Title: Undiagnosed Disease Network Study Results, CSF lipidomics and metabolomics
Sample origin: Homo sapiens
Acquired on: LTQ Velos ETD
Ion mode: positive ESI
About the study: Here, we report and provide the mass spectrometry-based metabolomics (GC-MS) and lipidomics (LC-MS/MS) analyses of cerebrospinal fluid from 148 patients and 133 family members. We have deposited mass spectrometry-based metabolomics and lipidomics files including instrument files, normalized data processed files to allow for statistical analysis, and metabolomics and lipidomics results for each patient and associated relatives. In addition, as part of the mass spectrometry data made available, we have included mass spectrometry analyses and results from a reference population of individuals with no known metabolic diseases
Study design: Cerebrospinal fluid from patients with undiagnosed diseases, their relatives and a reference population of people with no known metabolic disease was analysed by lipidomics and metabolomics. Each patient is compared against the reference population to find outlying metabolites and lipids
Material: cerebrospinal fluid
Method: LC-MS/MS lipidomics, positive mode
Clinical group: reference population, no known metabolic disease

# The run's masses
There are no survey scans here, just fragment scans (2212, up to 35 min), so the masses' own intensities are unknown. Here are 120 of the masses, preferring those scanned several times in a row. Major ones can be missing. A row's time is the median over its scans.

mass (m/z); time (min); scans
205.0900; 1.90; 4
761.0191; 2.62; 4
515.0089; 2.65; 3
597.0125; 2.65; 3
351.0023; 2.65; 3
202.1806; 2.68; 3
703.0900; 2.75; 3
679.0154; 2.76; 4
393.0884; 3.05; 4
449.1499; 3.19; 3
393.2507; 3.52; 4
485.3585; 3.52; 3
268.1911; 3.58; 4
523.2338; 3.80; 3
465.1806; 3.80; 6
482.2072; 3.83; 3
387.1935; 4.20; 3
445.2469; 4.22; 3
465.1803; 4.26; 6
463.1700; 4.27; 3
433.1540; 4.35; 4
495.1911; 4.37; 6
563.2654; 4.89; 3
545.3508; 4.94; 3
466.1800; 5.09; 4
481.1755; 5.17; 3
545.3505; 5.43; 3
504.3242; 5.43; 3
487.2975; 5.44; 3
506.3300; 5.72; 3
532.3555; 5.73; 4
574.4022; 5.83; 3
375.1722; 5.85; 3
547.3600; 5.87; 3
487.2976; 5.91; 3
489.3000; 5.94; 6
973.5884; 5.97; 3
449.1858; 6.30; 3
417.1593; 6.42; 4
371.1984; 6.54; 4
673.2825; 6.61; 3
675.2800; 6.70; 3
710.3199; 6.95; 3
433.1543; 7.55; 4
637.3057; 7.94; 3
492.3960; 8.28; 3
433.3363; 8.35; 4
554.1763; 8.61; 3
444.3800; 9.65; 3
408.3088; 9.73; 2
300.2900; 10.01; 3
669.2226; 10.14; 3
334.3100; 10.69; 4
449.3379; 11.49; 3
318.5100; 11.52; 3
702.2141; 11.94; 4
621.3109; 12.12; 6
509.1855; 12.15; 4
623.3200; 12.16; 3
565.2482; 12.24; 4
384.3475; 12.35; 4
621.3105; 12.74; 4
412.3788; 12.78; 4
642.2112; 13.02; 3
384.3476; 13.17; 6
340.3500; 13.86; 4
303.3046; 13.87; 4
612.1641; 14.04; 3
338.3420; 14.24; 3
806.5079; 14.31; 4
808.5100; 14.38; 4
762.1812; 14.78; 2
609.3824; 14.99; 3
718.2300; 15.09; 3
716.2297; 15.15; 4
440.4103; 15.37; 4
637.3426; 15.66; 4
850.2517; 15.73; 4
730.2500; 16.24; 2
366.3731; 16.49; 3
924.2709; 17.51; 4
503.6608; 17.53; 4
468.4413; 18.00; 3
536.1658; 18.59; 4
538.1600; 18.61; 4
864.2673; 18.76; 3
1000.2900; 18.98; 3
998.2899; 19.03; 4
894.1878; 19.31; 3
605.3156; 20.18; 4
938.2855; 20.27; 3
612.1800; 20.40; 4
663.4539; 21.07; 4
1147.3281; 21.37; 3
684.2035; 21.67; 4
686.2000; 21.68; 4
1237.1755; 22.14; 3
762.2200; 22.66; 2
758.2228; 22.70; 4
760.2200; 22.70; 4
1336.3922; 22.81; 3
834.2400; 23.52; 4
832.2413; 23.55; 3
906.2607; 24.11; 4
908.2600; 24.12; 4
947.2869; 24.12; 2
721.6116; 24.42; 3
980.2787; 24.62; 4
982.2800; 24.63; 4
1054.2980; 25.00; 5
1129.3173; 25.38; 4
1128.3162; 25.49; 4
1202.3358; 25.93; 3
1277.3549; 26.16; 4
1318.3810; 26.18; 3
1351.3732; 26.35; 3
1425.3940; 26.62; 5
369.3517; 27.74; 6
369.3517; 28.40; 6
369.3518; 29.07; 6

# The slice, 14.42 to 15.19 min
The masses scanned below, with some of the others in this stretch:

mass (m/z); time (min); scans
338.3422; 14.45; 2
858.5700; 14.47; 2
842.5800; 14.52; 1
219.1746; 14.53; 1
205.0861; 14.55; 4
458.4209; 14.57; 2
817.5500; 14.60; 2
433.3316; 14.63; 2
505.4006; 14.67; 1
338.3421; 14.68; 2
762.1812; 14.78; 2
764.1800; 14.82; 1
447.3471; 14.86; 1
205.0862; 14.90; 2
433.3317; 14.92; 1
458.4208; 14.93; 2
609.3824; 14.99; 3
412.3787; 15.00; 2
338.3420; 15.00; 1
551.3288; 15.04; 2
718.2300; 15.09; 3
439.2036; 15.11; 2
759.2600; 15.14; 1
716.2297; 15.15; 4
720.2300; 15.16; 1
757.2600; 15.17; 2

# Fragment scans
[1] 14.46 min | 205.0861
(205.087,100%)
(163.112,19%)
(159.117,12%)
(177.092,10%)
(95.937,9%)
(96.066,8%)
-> Best ion formula, uncertain: C12H13O3+. This scan alone may not settle the call.

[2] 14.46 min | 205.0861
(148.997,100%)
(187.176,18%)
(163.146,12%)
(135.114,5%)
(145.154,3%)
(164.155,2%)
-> Best ion formula, uncertain: C12H13O3+. This scan alone may not settle the call. Some main peaks are unassigned, so the spectrum may be mixed.

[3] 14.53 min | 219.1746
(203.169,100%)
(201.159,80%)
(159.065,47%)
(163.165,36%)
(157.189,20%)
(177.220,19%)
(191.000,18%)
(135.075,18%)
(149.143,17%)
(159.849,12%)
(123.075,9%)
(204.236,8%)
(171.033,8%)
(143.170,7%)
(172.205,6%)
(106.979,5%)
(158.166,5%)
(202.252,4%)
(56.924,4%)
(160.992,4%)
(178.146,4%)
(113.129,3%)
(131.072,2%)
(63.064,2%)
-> Best ion formula, uncertain: C15H23O+. This scan alone may not settle the call. Some main peaks are unassigned, so the spectrum may be mixed.

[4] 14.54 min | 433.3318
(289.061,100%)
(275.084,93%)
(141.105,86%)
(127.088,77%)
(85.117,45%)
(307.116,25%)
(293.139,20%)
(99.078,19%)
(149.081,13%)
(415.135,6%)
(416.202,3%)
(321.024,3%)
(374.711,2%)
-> Best ion formula, uncertain: C27H45O4+. This scan alone may not settle the call. Some main peaks are unassigned, so the spectrum may be mixed.

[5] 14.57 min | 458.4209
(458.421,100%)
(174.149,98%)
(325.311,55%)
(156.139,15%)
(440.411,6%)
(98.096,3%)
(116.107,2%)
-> Likely formula C27H55NO4 ([M+H]+, ion C27H56NO4+). Class: Fatty Acyls.
Assigned peaks:
- m/z 156.139 C9H18NO+
- m/z 174.149 C9H20NO2+
- m/z 325.311 C21H41O2+ (loss of C6H15NO2)
- m/z 440.411 C27H54NO3+ (loss of H2O)
- m/z 458.421 C27H56NO4+ (precursor)
Chance of each structure for C27H55NO4 [M+H]+:
- CCCCCCCCCCCCCCCCCC(=O)OC(C)CN(CC(C)O)CC(C)O (in silico), p=0.10
- other, p=0.90

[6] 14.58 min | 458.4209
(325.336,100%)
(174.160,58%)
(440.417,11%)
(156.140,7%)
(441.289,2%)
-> Best ion formula, uncertain: C27H56NO4+. This scan alone may not settle the call.

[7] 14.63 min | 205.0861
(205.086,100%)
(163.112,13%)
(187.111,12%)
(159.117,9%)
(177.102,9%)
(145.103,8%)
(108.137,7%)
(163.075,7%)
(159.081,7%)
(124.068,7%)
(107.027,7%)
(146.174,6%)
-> Ion formula C12H13O3+; adduct and structure open. This scan alone may not settle the call.

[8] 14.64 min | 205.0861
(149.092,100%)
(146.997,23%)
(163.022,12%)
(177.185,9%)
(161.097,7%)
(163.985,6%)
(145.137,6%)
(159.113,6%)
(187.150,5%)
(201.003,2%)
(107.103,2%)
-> Best ion formula, uncertain: C12H13O3+. Some main peaks are unassigned, so the spectrum may be mixed.

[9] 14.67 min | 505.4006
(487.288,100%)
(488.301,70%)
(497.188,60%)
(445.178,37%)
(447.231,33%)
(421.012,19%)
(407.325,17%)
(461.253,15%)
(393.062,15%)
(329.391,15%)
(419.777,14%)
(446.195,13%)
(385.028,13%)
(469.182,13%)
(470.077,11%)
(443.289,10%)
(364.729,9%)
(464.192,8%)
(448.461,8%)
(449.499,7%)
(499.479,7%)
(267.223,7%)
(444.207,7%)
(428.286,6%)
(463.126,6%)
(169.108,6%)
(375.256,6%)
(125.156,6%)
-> Best ion formula, uncertain: C30H53N2O4+. This scan alone may not settle the call. Some main peaks are unassigned, so the spectrum may be mixed.

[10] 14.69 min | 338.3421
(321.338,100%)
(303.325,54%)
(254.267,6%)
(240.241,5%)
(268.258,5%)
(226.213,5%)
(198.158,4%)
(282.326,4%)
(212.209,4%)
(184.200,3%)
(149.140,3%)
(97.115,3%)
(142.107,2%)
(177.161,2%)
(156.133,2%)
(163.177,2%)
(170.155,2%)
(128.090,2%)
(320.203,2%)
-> Likely formula C22H43NO ([M+H]+, ion C22H44NO+). This scan alone may not settle the call.

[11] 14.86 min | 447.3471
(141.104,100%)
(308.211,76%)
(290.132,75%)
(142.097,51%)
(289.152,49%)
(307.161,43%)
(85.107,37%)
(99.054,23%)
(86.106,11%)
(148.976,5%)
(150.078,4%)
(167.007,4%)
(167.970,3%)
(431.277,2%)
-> Best ion formula, uncertain: C28H47O4+. This scan alone may not settle the call. Some main peaks are unassigned, so the spectrum may be mixed.

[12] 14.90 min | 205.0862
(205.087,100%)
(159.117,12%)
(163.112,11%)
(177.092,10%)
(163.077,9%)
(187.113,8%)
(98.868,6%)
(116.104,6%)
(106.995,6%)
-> Best ion formula, uncertain: C12H13O3+. This scan alone may not settle the call.

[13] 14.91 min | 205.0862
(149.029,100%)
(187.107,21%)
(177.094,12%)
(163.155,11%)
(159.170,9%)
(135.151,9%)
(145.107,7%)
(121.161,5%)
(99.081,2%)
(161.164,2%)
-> Ion formula C12H13O3+; adduct and structure open. This scan alone may not settle the call. Some main peaks are unassigned, so the spectrum may be mixed.

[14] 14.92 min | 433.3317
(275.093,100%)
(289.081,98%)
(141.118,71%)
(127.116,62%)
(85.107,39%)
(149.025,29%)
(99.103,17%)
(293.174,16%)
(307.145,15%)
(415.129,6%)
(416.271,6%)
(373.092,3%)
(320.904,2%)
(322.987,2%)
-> Best ion formula, uncertain: C27H45O4+. This scan alone may not settle the call. Some main peaks are unassigned, so the spectrum may be mixed.

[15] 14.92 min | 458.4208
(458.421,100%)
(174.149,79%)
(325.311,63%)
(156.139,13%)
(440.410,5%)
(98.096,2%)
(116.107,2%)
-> Likely formula C27H55NO4 ([M+H]+, ion C27H56NO4+).
Assigned peaks:
- m/z 156.139 C9H18NO+
- m/z 174.149 C9H20NO2+
- m/z 325.311 C21H41O2+ (loss of C6H15NO2)
- m/z 440.410 C27H54NO3+ (loss of H2O)
- m/z 458.421 C27H56NO4+ (precursor)
Chance of each structure for C27H55NO4 [M+H]+:
- CCCCCCCCCCCCCCCCCC(=O)OC(C)CN(CC(C)O)CC(C)O (in silico), p=0.10
- other, p=0.90

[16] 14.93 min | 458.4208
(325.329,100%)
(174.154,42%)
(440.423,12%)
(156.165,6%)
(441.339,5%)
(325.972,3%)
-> Best ion formula, uncertain: C27H56NO4+. This scan alone may not settle the call.

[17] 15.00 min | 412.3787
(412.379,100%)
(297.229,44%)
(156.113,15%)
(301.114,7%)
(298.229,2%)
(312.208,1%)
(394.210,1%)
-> Ion formula C25H50NO3+; adduct and structure open. This scan alone may not settle the call.

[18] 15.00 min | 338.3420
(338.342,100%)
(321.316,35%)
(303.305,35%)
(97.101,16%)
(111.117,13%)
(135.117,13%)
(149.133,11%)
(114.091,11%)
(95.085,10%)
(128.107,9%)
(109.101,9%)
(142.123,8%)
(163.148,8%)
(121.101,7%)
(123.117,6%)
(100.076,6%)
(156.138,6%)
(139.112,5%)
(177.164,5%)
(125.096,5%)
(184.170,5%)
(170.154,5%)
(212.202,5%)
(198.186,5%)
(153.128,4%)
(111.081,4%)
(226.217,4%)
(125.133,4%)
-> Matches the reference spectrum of FA 22:1 amide: C22H43NO, ion [M+H]+. Class: fatty acid amide.
Assigned peaks:
- m/z 97.101 C7H13+
- m/z 109.101 C8H13+
- m/z 111.117 C8H15+
- m/z 114.091 C6H12NO+
- m/z 121.101 C9H13+
- m/z 123.117 C9H15+
- m/z 125.133 C9H17+
- m/z 128.107 C7H14NO+
- m/z 135.117 C10H15+
- m/z 139.112 C9H15O+ (loss of C13H29N)
- m/z 142.123 C8H16NO+ (loss of C14H28)
- m/z 149.133 C11H17+
- m/z 153.128 C10H17O+ (loss of C12H27N)
- m/z 156.138 C9H18NO+ (loss of C13H26)
- m/z 163.148 C12H19+
- m/z 170.154 C10H20NO+ (loss of C12H24)
- m/z 177.164 C13H21+
- m/z 184.170 C11H22NO+ (loss of C11H22)
- m/z 198.186 C12H24NO+ (loss of C10H20)
- m/z 212.202 C13H26NO+ (loss of C9H18)
- m/z 226.217 C14H28NO+ (loss of C8H16)
- m/z 303.305 C22H39+ (loss of H2O + NH3)
- m/z 321.316 C22H41O+ (loss of NH3)
- m/z 338.342 C22H44NO+ (precursor)

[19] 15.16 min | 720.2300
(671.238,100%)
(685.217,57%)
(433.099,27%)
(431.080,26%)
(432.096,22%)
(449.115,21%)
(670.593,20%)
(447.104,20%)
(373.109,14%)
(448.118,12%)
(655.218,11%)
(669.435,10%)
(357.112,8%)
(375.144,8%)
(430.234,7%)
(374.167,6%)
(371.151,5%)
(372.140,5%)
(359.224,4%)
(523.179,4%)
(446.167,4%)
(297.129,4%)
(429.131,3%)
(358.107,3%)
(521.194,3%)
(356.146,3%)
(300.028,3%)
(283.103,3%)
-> Candidate ion formulas, none certain: C37H38NO14+, score 0.10. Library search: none.

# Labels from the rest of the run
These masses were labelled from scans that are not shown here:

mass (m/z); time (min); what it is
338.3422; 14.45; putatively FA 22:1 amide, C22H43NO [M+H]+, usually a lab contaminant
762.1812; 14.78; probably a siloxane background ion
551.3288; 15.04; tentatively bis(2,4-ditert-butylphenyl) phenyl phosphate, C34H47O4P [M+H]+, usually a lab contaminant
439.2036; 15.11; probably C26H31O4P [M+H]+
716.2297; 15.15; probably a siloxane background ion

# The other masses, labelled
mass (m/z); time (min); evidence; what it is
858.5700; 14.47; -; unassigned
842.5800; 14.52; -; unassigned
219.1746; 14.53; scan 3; tentatively C15H23O+ (the spectrum may be mixed)
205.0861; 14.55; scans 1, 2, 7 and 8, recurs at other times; tentatively C12H13O3+ (perhaps background, or a peak's tail)
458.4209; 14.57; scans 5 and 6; probably C27H55NO4 [M+H]+
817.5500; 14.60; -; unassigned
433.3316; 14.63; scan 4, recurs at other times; tentatively C27H45O4+ (the spectrum may be mixed) (perhaps background, or a peak's tail)
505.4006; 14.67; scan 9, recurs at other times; tentatively C30H53N2O4+ (the spectrum may be mixed) (perhaps background, or a peak's tail)
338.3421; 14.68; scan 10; probably C22H43NO [M+H]+
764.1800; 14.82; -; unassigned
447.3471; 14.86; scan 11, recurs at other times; tentatively C28H47O4+ (the spectrum may be mixed) (perhaps background, or a peak's tail)
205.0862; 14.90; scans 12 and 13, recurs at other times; tentatively C12H13O3+ (perhaps background, or a peak's tail)
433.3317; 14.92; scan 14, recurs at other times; tentatively C27H45O4+ (the spectrum may be mixed) (perhaps background, or a peak's tail)
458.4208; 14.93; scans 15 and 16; probably C27H55NO4 [M+H]+
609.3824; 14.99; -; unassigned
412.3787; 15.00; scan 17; probably C25H50NO3+
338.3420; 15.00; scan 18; putatively FA 22:1 amide, C22H43NO [M+H]+, usually a lab contaminant
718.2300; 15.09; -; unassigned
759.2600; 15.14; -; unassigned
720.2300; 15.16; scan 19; unassigned
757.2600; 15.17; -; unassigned